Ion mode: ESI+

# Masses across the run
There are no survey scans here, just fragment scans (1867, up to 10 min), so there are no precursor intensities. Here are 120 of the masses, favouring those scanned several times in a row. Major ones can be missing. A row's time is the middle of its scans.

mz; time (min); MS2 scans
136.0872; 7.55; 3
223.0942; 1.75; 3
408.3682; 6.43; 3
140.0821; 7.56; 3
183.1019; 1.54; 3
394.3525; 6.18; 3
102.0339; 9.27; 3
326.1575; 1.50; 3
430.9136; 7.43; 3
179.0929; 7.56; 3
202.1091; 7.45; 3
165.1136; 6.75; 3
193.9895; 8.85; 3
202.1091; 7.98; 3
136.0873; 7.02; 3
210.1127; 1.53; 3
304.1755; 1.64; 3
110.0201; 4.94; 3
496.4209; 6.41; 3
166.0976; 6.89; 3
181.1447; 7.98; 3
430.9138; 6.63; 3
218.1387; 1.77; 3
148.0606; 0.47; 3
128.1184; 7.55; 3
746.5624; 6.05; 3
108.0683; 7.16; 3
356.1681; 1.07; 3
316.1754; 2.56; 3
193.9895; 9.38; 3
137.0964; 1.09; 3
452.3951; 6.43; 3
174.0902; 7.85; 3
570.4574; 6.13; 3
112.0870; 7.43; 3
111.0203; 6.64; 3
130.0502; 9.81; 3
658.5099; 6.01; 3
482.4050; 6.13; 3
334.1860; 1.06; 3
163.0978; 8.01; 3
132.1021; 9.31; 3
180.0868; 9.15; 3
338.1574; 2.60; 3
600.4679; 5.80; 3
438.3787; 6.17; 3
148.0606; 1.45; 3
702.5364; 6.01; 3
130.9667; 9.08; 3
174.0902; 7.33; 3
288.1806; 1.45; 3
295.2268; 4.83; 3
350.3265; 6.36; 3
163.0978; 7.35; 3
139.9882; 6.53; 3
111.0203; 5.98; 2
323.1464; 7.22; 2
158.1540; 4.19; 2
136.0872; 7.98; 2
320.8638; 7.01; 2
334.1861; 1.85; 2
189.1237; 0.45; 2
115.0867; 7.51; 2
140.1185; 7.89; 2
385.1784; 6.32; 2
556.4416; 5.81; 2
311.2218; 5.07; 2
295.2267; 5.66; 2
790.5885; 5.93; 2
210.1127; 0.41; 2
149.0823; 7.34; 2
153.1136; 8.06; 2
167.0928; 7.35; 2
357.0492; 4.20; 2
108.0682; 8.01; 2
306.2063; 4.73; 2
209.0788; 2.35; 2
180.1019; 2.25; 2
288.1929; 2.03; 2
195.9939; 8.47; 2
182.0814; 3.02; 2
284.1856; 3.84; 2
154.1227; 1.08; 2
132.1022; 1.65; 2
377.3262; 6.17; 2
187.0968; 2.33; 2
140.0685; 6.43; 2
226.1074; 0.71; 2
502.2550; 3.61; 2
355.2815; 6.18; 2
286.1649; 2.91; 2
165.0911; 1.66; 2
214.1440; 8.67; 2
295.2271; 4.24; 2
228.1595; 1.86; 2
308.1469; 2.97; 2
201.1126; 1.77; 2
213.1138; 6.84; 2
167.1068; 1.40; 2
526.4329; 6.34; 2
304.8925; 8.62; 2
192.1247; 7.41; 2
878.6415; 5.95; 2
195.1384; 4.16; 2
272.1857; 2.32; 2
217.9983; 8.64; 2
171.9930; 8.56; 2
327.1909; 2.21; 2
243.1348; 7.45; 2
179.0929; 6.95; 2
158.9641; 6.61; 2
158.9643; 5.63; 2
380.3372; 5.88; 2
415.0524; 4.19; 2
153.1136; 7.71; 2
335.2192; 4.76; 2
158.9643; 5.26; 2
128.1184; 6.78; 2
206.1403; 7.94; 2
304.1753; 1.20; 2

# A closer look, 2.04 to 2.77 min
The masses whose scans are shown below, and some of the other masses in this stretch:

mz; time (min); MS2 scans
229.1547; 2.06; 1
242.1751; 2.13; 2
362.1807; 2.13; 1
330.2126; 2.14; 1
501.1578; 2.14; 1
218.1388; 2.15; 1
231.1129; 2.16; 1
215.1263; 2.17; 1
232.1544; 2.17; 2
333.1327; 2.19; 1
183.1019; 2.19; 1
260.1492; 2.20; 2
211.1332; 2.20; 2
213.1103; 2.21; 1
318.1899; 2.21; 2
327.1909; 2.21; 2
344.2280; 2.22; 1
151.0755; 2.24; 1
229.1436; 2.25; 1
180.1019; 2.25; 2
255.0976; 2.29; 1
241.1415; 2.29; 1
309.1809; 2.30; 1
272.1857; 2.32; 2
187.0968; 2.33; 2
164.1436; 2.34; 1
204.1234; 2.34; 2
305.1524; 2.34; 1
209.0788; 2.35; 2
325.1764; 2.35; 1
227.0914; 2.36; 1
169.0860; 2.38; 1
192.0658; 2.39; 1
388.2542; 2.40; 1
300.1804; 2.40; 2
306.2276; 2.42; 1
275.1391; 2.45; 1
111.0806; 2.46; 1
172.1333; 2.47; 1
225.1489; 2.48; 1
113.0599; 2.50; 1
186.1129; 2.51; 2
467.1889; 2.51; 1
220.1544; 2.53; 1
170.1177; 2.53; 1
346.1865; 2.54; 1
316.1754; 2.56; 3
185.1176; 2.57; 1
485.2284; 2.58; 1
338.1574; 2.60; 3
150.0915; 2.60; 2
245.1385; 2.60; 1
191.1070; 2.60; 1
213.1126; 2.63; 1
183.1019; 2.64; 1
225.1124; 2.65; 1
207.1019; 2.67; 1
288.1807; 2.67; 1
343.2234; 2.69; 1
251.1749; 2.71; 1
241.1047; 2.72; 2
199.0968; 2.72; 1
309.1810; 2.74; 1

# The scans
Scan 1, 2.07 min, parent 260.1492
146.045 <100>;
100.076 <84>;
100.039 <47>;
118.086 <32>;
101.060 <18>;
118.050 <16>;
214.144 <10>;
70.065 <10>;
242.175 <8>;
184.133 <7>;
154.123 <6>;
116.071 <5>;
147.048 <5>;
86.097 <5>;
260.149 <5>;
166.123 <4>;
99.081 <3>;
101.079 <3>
Ion C12H22NO5+, likely [M+H]+ of C12H21NO5; structure open.
Peaks:
- 70.065: C4H8N+
- 86.097: C5H12N+
- 100.039: C4H6NO2+
- 100.076: C5H10NO+
- 101.060: C5H9O2+
- 116.071: C5H10NO2+
- 118.050: C4H8NO3+
- 118.086: C5H12NO2+
- 146.045: C5H8NO4+
- 154.123: C9H16NO+
- 166.123: C10H16NO+ (C2H6O4 lost)
- 184.133: C10H18NO2+ (C2H4O3 lost)
- 214.144: C11H20NO3+ (CH2O2 lost)
- 260.149: C12H22NO5+ (precursor)

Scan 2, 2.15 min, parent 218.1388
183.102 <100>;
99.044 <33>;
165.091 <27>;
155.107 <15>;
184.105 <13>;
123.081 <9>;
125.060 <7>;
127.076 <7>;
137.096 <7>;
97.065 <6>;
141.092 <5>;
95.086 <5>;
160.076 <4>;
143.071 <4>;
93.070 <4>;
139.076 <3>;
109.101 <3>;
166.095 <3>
Composition C10H20NO4+; not identified further.
Peaks:
- 95.086: C7H11+
- 97.065: C6H9O+
- 99.044: C5H7O2+
- 123.081: C8H11O+
- 125.060: C7H9O2+
- 127.076: C7H11O2+ (C3H9NO2 lost)
- 137.096: C9H13O+
- 141.092: C8H13O2+ (C2H7NO2 lost)
- 143.071: C7H11O3+ (C3H9NO lost)
- 155.107: C9H15O2+ (CH5NO2 lost)
- 165.091: C10H13O2+ (2 H2O + NH3 lost)
- 183.102: C10H15O3+ (H2O + NH3 lost)

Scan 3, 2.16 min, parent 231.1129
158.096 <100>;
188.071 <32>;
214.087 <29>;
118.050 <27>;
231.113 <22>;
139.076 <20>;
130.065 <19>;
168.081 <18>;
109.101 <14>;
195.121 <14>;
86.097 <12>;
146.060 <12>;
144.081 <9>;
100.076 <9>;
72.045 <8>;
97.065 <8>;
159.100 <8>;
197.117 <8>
[M+H]+ of C13H14N2O2; best candidate, uncertain: Tetrahydroharman-3-carboxylic acid, CC1NC(C(=O)O)Cc2c1[nH]c1ccccc21. Likely class: Harmala alkaloids.
Possible structures for C13H14N2O2 [M+H]+ (probability):
- 50% Tetrahydroharman-3-carboxylic acid, CC1NC(C(=O)O)Cc2c1[nH]c1ccccc21
- 50% none of these
Peaks:
- 72.045: C3H6NO+
- 97.065: C6H9O+
- 100.076: C5H10NO+
- 130.065: C9H8N+
- 139.076: C8H11O2+ (C5H4N2 lost)
- 144.081: C10H10N+ (C3H5NO2 lost)
- 146.060: C9H8NO+ (C4H7NO lost)
- 158.096: C11H12N+ (C2H3NO2 lost)
- 168.081: C12H10N+ (CH5NO2 lost)
- 188.071: C11H10NO2+ (C2H5N lost)
- 214.087: C13H12NO2+ (NH3 lost)
- 231.113: C13H15N2O2+ (precursor)

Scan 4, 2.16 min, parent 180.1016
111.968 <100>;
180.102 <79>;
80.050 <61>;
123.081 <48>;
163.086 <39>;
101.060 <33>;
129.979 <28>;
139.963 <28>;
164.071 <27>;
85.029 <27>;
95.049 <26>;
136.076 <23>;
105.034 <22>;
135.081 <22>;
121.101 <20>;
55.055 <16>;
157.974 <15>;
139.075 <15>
Tentative composition C10H14NO2+.
Possible structures for C10H14NO2 [M]+ (probability):
- 17% carboxybutylpyridinium, O=C(O)CCCC[n+]1ccccc1
- 83% none of these
Peaks:
- 55.055: C4H7+
- 80.050: C5H6N+
- 85.029: C4H5O2+ (C6H9N lost)
- 95.049: C6H7O+ (C4H7NO lost)
- 101.060: C5H9O2+ (C5H5N lost)
- 105.034: C7H5O+ (C3H9NO lost)
- 121.101: C9H13+ (CHNO2 lost)
- 123.081: C8H11O+ (C2H3NO lost)
- 135.081: C9H11O+ (CH3NO lost)
- 136.076: C8H10NO+ (C2H4O lost)
- 139.075: C8H11O2+ (C2H3N lost)
- 164.071: C9H10NO2+ (CH4 lost)
- 180.102: C10H14NO2+ (precursor)

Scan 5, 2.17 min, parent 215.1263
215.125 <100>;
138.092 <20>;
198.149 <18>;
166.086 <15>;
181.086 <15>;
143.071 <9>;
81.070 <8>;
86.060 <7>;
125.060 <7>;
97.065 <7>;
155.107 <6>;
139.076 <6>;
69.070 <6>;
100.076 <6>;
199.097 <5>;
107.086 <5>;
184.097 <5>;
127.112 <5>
Low-mass fragments fit 155.107 C9H15O2+, 143.071 C7H11O3+, 139.076 C8H11O2+, 138.092 C8H12NO+, 127.112 C8H15O+, 125.060 C7H9O2+, 107.086 C8H11+, 97.065 C6H9O+, 81.070 C6H9+, 69.070 C5H9+.

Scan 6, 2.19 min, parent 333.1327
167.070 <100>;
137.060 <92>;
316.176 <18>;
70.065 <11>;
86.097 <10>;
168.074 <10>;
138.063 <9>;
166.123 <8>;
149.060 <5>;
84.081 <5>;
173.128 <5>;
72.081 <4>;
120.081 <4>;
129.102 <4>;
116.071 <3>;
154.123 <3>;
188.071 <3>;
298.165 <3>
The ion at 167.070 would be the monomer if this is a proton-bound dimer. Low-mass fragments fit 166.123 C10H16NO+, 137.060 C8H9O2+, 86.097 C5H12N+, 70.065 C4H8N+.

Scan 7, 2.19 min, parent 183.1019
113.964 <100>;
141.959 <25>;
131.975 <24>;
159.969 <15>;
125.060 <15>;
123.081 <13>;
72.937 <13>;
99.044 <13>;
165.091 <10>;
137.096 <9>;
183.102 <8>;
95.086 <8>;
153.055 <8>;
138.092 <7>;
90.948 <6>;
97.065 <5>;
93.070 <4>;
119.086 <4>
Composition C10H15O3+; not identified further. Possibly formed in the source. Some main peaks are unassigned, so the spectrum may be mixed.

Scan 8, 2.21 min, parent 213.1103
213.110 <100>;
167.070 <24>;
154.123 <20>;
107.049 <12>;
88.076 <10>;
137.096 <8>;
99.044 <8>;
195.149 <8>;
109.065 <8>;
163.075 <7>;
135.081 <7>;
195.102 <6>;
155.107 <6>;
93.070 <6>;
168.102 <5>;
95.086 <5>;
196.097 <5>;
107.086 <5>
Low-mass fragments fit 155.107 C9H15O2+, 107.049 C7H7O+, 95.086 C7H11+, 93.070 C7H9+, 88.076 C4H10NO+.

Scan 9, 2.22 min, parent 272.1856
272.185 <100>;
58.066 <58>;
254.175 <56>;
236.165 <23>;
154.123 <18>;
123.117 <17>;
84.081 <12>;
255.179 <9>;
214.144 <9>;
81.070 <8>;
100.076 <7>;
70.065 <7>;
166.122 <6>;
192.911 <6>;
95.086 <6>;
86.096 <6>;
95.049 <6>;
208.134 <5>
Composition C14H26NO4+; not identified further.
Peaks:
- 58.066: C3H8N+
- 70.065: C4H8N+
- 81.070: C6H9+
- 84.081: C5H10N+
- 86.096: C5H12N+
- 95.049: C6H7O+
- 95.086: C7H11+
- 100.076: C5H10NO+
- 123.117: C9H15+
- 154.123: C9H16NO+
- 166.122: C10H16NO+
- 208.134: C12H18NO2+
- 214.144: C11H20NO3+ (C3H6O lost)
- 236.165: C14H22NO2+ (2 H2O lost)
- 254.175: C14H24NO3+ (H2O lost)
- 272.185: C14H26NO4+ (precursor)

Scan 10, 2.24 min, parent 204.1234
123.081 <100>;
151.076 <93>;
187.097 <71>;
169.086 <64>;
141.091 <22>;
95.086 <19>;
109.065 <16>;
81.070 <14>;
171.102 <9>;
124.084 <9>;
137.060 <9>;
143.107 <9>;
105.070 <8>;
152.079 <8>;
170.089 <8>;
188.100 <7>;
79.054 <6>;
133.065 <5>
Composition C9H18NO4+; not identified further.
Peaks:
- 79.054: C6H7+
- 81.070: C6H9+
- 95.086: C7H11+
- 105.070: C8H9+
- 109.065: C7H9O+
- 123.081: C8H11O+
- 133.065: C9H9O+
- 137.060: C8H9O2+
- 141.091: C8H13O2+ (CH5NO2 lost)
- 143.107: C8H15O2+ (CH3NO2 lost)
- 151.076: C9H11O2+ (2 H2O + NH3 lost)
- 169.086: C9H13O3+ (H2O + NH3 lost)
- 187.097: C9H15O4+ (NH3 lost)

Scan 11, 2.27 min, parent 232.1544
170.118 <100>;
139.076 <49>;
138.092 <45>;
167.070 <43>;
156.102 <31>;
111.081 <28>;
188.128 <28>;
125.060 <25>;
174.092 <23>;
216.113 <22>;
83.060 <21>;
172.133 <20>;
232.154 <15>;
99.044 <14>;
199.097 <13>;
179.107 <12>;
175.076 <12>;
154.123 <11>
Composition C11H22NO4+; not identified further.
Peaks:
- 99.044: C5H7O2+
- 111.081: C7H11O+
- 125.060: C7H9O2+
- 138.092: C8H12NO+
- 139.076: C8H11O2+
- 154.123: C9H16NO+ (C2H6O3 lost)
- 156.102: C8H14NO2+ (C3H8O2 lost)
- 170.118: C9H16NO2+ (C2H6O2 lost)
- 172.133: C9H18NO2+ (C2H4O2 lost)
- 179.107: C11H15O2+ (2 H2O + NH3 lost)
- 188.128: C9H18NO3+ (C2H4O lost)
- 232.154: C11H22NO4+ (precursor)

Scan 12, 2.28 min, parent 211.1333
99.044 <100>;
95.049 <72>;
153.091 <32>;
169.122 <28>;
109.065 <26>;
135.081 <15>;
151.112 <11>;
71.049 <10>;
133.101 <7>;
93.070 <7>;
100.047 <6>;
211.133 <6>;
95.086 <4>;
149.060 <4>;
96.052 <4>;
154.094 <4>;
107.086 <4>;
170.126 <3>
Composition C12H19O3+; not identified further.
Peaks:
- 71.049: C4H7O+
- 93.070: C7H9+
- 95.049: C6H7O+
- 95.086: C7H11+
- 99.044: C5H7O2+
- 109.065: C7H9O+
- 133.101: C10H13+ (C2H6O3 lost)
- 135.081: C9H11O+ (C3H8O2 lost)
- 149.060: C9H9O2+
- 151.112: C10H15O+ (C2H4O2 lost)
- 153.091: C9H13O2+ (C3H6O lost)
- 169.122: C10H17O2+ (C2H2O lost)
- 211.133: C12H19O3+ (precursor)

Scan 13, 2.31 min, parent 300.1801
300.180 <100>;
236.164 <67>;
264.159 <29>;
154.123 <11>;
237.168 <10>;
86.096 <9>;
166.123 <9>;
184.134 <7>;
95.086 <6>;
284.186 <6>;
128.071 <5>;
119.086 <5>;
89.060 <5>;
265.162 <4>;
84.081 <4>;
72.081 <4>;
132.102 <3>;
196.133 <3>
Composition C15H26NO5+; not identified further.
Peaks:
- 72.081: C4H10N+
- 84.081: C5H10N+
- 86.096: C5H12N+
- 89.060: C4H9O2+
- 95.086: C7H11+
- 119.086: C9H11+
- 128.071: C6H10NO2+
- 132.102: C6H14NO2+
- 154.123: C9H16NO+
- 166.123: C10H16NO+
- 184.134: C10H18NO2+
- 196.133: C11H18NO2+
- 236.164: C14H22NO2+ (CH2O2 + H2O lost)
- 264.159: C15H22NO3+ (2 H2O lost)
- 300.180: C15H26NO5+ (precursor)

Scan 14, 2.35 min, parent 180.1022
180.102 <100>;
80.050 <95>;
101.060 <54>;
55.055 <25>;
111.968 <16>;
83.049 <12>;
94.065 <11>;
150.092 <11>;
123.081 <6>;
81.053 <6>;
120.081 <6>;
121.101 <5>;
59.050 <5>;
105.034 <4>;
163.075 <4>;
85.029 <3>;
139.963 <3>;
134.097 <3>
Composition C10H14NO2+; not identified further.
Peaks:
- 55.055: C4H7+
- 59.050: C3H7O+
- 80.050: C5H6N+
- 83.049: C5H7O+ (C5H7NO lost)
- 94.065: C6H8N+ (C4H6O2 lost)
- 101.060: C5H9O2+ (C5H5N lost)
- 105.034: C7H5O+ (C3H9NO lost)
- 120.081: C8H10N+ (C2H4O2 lost)
- 121.101: C9H13+ (CHNO2 lost)
- 123.081: C8H11O+ (C2H3NO lost)
- 150.092: C9H12NO+ (CH2O lost)
- 180.102: C10H14NO2+ (precursor)

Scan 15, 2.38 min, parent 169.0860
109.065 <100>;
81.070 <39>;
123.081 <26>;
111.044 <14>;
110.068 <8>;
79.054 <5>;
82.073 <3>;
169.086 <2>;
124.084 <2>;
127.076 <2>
Level 3: related to the [M+H]+ ion of 4-hydroxy-3-methylbenzoic acid, Cc1cc(C(=O)O)ccc1O, with +CH4 (+16.0313 Da). So [M+H]+ of C9H12O3. The link is tentative.
Peaks:
- 79.054: C6H7+ (C3H6O3 lost)
- 81.070: C6H9+ (C3H4O3 lost)
- 109.065: C7H9O+ (C2H4O2 lost)
- 111.044: C6H7O2+ (C3H6O lost)
- 123.081: C8H11O+ (CH2O2 lost)
- 127.076: C7H11O2+ (C2H2O lost)
- 169.086: C9H13O3+ (precursor)

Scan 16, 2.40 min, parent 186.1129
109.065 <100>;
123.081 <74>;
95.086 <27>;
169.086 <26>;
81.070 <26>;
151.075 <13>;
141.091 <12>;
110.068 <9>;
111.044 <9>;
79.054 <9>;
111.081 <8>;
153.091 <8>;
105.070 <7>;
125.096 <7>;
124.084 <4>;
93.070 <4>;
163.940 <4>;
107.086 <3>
Ion C9H16NO3+, likely [M+NH4]+ of C9H12O3; structure open.
Possible structures for C9H12O3 [M+NH4]+ (probability):
- 7% 3-methyl-2-(3-oxobutyl)-2H-furan-5-one, CC(=O)CCC1OC(=O)C=C1C
- 3% 3,5-dimethyl-5-(2-oxopropyl)furan-2-one, CC(=O)CC1(C)C=C(C)C(=O)O1
- 90% none of these
Peaks:
- 79.054: C6H7+
- 81.070: C6H9+
- 95.086: C7H11+ (C2H5NO3 lost)
- 105.070: C8H9+
- 109.065: C7H9O+ (C2H7NO2 lost)
- 111.044: C6H7O2+ (C3H9NO lost)
- 111.081: C7H11O+ (C2H5NO2 lost)
- 123.081: C8H11O+ (CH5NO2 lost)
- 125.096: C8H13O+ (CH3NO2 lost)
- 141.091: C8H13O2+ (CH3NO lost)
- 151.075: C9H11O2+ (H2O + NH3 lost)
- 169.086: C9H13O3+ (NH3 lost)

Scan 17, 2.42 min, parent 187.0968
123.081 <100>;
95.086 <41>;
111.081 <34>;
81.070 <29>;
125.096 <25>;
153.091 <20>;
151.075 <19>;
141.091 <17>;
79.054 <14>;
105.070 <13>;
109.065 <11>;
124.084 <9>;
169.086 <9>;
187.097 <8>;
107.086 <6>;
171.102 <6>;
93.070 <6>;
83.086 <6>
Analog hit: Azelaic acid | O=C(O)CCCCCCCC(=O)O | [M+H]+ | delta -2.0157 | -H2. Ion C9H15O4+, neutral C9H14O4. The link is tentative.
Peaks:
- 79.054: C6H7+
- 81.070: C6H9+
- 83.086: C6H11+
- 93.070: C7H9+ (C2H6O4 lost)
- 95.086: C7H11+ (C2H4O4 lost)
- 105.070: C8H9+
- 107.086: C8H11+ (CH4O4 lost)
- 109.065: C7H9O+ (C2H6O3 lost)
- 111.081: C7H11O+ (C2H4O3 lost)
- 123.081: C8H11O+ (CH2O2 + H2O lost)
- 125.096: C8H13O+ (CH2O3 lost)
- 141.091: C8H13O2+ (CH2O2 lost)
- 151.075: C9H11O2+ (2 H2O lost)
- 169.086: C9H13O3+ (H2O lost)
- 187.097: C9H15O4+ (precursor)

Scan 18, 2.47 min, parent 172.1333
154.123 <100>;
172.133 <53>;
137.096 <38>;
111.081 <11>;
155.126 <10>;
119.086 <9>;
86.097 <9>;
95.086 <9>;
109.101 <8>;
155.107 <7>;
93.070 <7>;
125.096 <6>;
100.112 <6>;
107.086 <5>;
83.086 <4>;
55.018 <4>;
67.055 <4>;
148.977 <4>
Composition C9H18NO2+; not identified further.
Peaks:
- 55.018: C3H3O+
- 67.055: C5H7+
- 83.086: C6H11+ (C3H7NO2 lost)
- 86.097: C5H12N+ (C4H6O2 lost)
- 93.070: C7H9+
- 95.086: C7H11+ (C2H7NO2 lost)
- 100.112: C6H14N+ (C3H4O2 lost)
- 107.086: C8H11+
- 109.101: C8H13+ (CH5NO2 lost)
- 111.081: C7H11O+ (C2H7NO lost)
- 119.086: C9H11+ (2 H2O + NH3 lost)
- 125.096: C8H13O+ (CH5NO lost)
- 137.096: C9H13O+ (H2O + NH3 lost)
- 154.123: C9H16NO+ (H2O lost)
- 155.107: C9H15O2+ (NH3 lost)
- 172.133: C9H18NO2+ (precursor)

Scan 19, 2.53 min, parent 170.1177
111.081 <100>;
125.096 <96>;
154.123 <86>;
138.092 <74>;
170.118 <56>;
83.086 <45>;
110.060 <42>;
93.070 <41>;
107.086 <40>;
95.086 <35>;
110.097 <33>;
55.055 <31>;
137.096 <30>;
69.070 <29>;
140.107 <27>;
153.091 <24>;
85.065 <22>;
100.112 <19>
Composition C9H16NO2+; not identified further.
Peaks:
- 55.055: C4H7+
- 69.070: C5H9+
- 83.086: C6H11+ (C3H5NO2 lost)
- 85.065: C5H9O+ (C4H7NO lost)
- 93.070: C7H9+ (C2H7NO2 lost)
- 95.086: C7H11+ (C2H5NO2 lost)
- 100.112: C6H14N+ (C3H2O2 lost)
- 107.086: C8H11+ (CH5NO2 lost)
- 110.060: C6H8NO+ (C3H8O lost)
- 110.097: C7H12N+ (C2H4O2 lost)
- 111.081: C7H11O+ (C2H5NO lost)
- 125.096: C8H13O+ (CH3NO lost)
- 138.092: C8H12NO+ (CH4O lost)
- 140.107: C8H14NO+ (CH2O lost)
- 153.091: C9H13O2+ (NH3 lost)
- 170.118: C9H16NO2+ (precursor)

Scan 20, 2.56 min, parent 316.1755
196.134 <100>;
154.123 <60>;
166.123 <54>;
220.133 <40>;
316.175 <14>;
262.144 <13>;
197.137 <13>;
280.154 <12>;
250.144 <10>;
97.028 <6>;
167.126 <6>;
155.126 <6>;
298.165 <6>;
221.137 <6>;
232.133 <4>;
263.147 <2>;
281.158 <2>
Composition C15H26NO6+; not identified further.
Peaks:
- 97.028: C5H5O2+
- 154.123: C9H16NO+
- 166.123: C10H16NO+
- 196.134: C11H18NO2+
- 220.133: C13H18NO2+
- 250.144: C14H20NO3+
- 262.144: C15H20NO3+ (3 H2O lost)
- 280.154: C15H22NO4+ (2 H2O lost)
- 298.165: C15H24NO5+ (H2O lost)
- 316.175: C15H26NO6+ (precursor)

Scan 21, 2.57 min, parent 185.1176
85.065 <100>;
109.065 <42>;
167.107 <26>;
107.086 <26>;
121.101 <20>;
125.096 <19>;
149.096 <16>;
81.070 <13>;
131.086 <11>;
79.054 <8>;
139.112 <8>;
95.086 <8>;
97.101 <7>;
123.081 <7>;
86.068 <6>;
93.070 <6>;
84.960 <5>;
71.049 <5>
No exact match. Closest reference: 6-[(2Z)-pent-2-en-1-yl]oxan-2-one, CCC=CCC1CCCC(=O)O1 ([M+H]+ 169.1223), shifted by +15.9949 (+O). Likely C10H16O3, observed as [M+H]+. The link is tentative.
Peaks:
- 71.049: C4H7O+
- 79.054: C6H7+
- 81.070: C6H9+
- 85.065: C5H9O+
- 93.070: C7H9+ (C3H8O3 lost)
- 95.086: C7H11+ (C3H6O3 lost)
- 97.101: C7H13+ (C3H4O3 lost)
- 107.086: C8H11+ (C2H6O3 lost)
- 109.065: C7H9O+ (C3H8O2 lost)
- 123.081: C8H11O+ (C2H6O2 lost)
- 125.096: C8H13O+ (C2H4O2 lost)
- 139.112: C9H15O+ (CH2O2 lost)
- 149.096: C10H13O+ (2 H2O lost)
- 167.107: C10H15O2+ (H2O lost)

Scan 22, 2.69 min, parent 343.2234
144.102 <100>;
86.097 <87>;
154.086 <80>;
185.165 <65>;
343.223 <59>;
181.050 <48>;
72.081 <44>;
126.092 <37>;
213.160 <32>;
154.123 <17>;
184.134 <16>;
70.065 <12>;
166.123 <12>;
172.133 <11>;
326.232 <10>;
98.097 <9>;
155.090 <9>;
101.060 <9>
Ion C17H31N2O5+, likely [M+H]+ of C17H30N2O5; structure open.
Peaks:
- 70.065: C4H8N+
- 72.081: C4H10N+
- 86.097: C5H12N+
- 98.097: C6H12N+
- 101.060: C5H9O2+
- 126.092: C7H12NO+
- 144.102: C7H14NO2+
- 154.086: C8H12NO2+
- 154.123: C9H16NO+
- 166.123: C10H16NO+
- 172.133: C9H18NO2+
- 181.050: C9H9O4+
- 184.134: C10H18NO2+
- 185.165: C10H21N2O+
- 213.160: C11H21N2O2+
- 343.223: C17H31N2O5+ (precursor)

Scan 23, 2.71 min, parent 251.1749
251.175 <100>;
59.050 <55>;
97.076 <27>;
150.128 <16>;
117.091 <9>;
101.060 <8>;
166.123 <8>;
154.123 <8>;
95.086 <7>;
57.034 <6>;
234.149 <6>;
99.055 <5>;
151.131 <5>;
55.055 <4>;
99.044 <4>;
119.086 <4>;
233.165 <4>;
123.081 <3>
Ion C14H23N2O2+; neutral C14H22N2O2, RDBE 5; structure open.
Peaks:
- 55.055: C4H7+
- 57.034: C3H5O+
- 59.050: C3H7O+
- 95.086: C7H11+
- 97.076: C5H9N2+
- 99.044: C5H7O2+
- 99.055: C4H7N2O+
- 101.060: C5H9O2+
- 117.091: C6H13O2+
- 119.086: C9H11+
- 123.081: C8H11O+
- 150.128: C10H16N+
- 154.123: C9H16NO+ (C5H7NO lost)
- 166.123: C10H16NO+ (C4H7NO lost)
- 233.165: C14H21N2O+ (H2O lost)
- 234.149: C14H20NO2+ (NH3 lost)
- 251.175: C14H23N2O2+ (precursor)

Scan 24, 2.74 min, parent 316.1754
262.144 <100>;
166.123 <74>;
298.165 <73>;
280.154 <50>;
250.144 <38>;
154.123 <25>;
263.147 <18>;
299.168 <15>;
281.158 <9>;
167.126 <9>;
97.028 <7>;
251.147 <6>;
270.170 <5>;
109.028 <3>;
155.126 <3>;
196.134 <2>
Ion C15H26NO6+, likely [M+H]+ of C15H25NO6; structure open.
Possible structures for C15H25NO6 [M+H]+ (probability):
- 15% O=C(CN1CC2(CCCCC2)CC1=O)C(O)C(O)C(O)CO (in silico)
- 85% none of these
Peaks:
- 97.028: C5H5O2+
- 154.123: C9H16NO+
- 166.123: C10H16NO+
- 250.144: C14H20NO3+
- 262.144: C15H20NO3+ (3 H2O lost)
- 270.170: C14H24NO4+ (CH2O2 lost)
- 280.154: C15H22NO4+ (2 H2O lost)
- 298.165: C15H24NO5+ (H2O lost)

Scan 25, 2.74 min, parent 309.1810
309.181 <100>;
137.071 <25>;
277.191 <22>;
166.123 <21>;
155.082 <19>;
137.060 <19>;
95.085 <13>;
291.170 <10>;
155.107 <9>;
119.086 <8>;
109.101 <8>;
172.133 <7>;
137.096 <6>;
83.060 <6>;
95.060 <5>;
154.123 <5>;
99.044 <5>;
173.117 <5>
Ion C16H25N2O4+, likely [M+H]+ of C16H24N2O4; structure open.
Peaks:
- 83.060: C4H7N2+
- 95.060: C5H7N2+
- 95.085: C7H11+
- 99.044: C5H7O2+
- 109.101: C8H13+
- 119.086: C9H11+
- 137.060: C8H9O2+
- 137.071: C7H9N2O+
- 137.096: C9H13O+
- 154.123: C9H16NO+
- 155.082: C7H11N2O2+
- 155.107: C9H15O2+
- 166.123: C10H16NO+
- 172.133: C9H18NO2+
- 173.117: C9H17O3+
- 291.170: C16H23N2O3+ (H2O lost)
- 309.181: C16H25N2O4+ (precursor)

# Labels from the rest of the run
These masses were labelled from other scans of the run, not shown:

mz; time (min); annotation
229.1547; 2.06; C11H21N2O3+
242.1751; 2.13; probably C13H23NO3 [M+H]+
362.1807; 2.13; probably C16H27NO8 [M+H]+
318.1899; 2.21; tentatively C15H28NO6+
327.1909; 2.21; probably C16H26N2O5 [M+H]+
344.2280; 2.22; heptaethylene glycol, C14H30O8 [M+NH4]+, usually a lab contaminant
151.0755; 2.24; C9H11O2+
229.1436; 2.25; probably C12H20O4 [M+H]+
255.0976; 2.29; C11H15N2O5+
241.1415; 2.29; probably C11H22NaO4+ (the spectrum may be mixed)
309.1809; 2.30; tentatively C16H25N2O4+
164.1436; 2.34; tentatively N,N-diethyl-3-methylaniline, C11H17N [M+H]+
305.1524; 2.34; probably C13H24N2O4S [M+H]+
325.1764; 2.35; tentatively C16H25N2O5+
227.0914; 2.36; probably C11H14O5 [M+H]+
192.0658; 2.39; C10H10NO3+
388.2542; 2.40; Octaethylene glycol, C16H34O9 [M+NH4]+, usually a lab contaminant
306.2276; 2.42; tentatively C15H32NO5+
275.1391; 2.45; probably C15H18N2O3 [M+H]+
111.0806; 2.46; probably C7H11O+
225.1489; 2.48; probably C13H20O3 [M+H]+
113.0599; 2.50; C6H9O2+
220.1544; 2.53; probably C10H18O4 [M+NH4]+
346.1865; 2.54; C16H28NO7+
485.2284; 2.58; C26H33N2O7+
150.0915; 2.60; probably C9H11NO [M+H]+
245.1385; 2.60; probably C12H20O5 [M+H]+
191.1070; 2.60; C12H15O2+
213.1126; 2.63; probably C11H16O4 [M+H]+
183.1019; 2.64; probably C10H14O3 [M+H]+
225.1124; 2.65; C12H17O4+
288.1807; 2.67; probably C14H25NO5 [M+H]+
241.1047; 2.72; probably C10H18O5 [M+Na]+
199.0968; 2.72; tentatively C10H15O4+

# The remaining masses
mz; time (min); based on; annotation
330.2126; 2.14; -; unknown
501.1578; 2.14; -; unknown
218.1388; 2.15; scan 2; C10H20NO4+
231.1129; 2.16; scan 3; tentatively Tetrahydroharman-3-carboxylic acid, C13H14N2O2 [M+H]+
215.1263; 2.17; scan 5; unknown
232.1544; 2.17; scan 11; C11H22NO4+
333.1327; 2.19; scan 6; unknown
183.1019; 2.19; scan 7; probably C10H15O3+ (the spectrum may be mixed)
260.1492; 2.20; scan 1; probably C12H21NO5 [M+H]+
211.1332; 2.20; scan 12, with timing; probably [M+H-H2O]+ of the molecule that gives 229.1436 (C12H20O4)
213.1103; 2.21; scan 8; unknown
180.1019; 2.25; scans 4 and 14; tentatively C10H14NO2+
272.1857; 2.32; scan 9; C14H26NO4+
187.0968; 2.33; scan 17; probably C9H14O4 [M+H]+
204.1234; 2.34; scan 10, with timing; probably [M+NH4]+ of the molecule that gives 187.0968 (C9H14O4)
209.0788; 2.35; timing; probably [M+Na]+ of the molecule that gives 187.0968 (C9H14O4)
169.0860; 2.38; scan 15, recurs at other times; probably C9H12O3 [M+H]+ (perhaps background, or a peak's tail)
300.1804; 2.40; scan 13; C15H26NO5+
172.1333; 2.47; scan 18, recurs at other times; C9H18NO2+ (perhaps background, or a peak's tail)
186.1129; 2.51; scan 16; probably C9H12O3 [M+NH4]+
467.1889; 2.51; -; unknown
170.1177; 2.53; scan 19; C9H16NO2+
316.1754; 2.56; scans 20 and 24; probably C15H25NO6 [M+H]+
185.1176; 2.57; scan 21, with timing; probably [M+H-H2O]+ of the molecule that gives 220.1544 (C10H18O4)
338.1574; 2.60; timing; probably [M+Na]+ of the molecule that gives 316.1754 (C15H25NO6)
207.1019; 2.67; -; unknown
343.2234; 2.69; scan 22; probably C17H30N2O5 [M+H]+
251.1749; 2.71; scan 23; C14H23N2O2+
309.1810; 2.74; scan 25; probably C16H24N2O4 [M+H]+

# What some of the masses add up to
- At 2.25 min, 2 masses probably come from one molecule, C12H20O4: 229.1436 [M+H]+ and 211.1332 [M+H-H2O]+.
- At 2.33 min, 3 masses probably come from one molecule, C9H14O4: 187.0968 [M+H]+, 209.0788 [M+Na]+ and 204.1234 [M+NH4]+.
- At 2.53 min, 2 masses probably come from one molecule, C10H18O4: 220.1544 [M+NH4]+ and 185.1176 [M+H-H2O]+.
- At 2.56 min, 2 masses probably come from one molecule, C15H25NO6: 316.1754 [M+H]+ and 338.1574 [M+Na]+.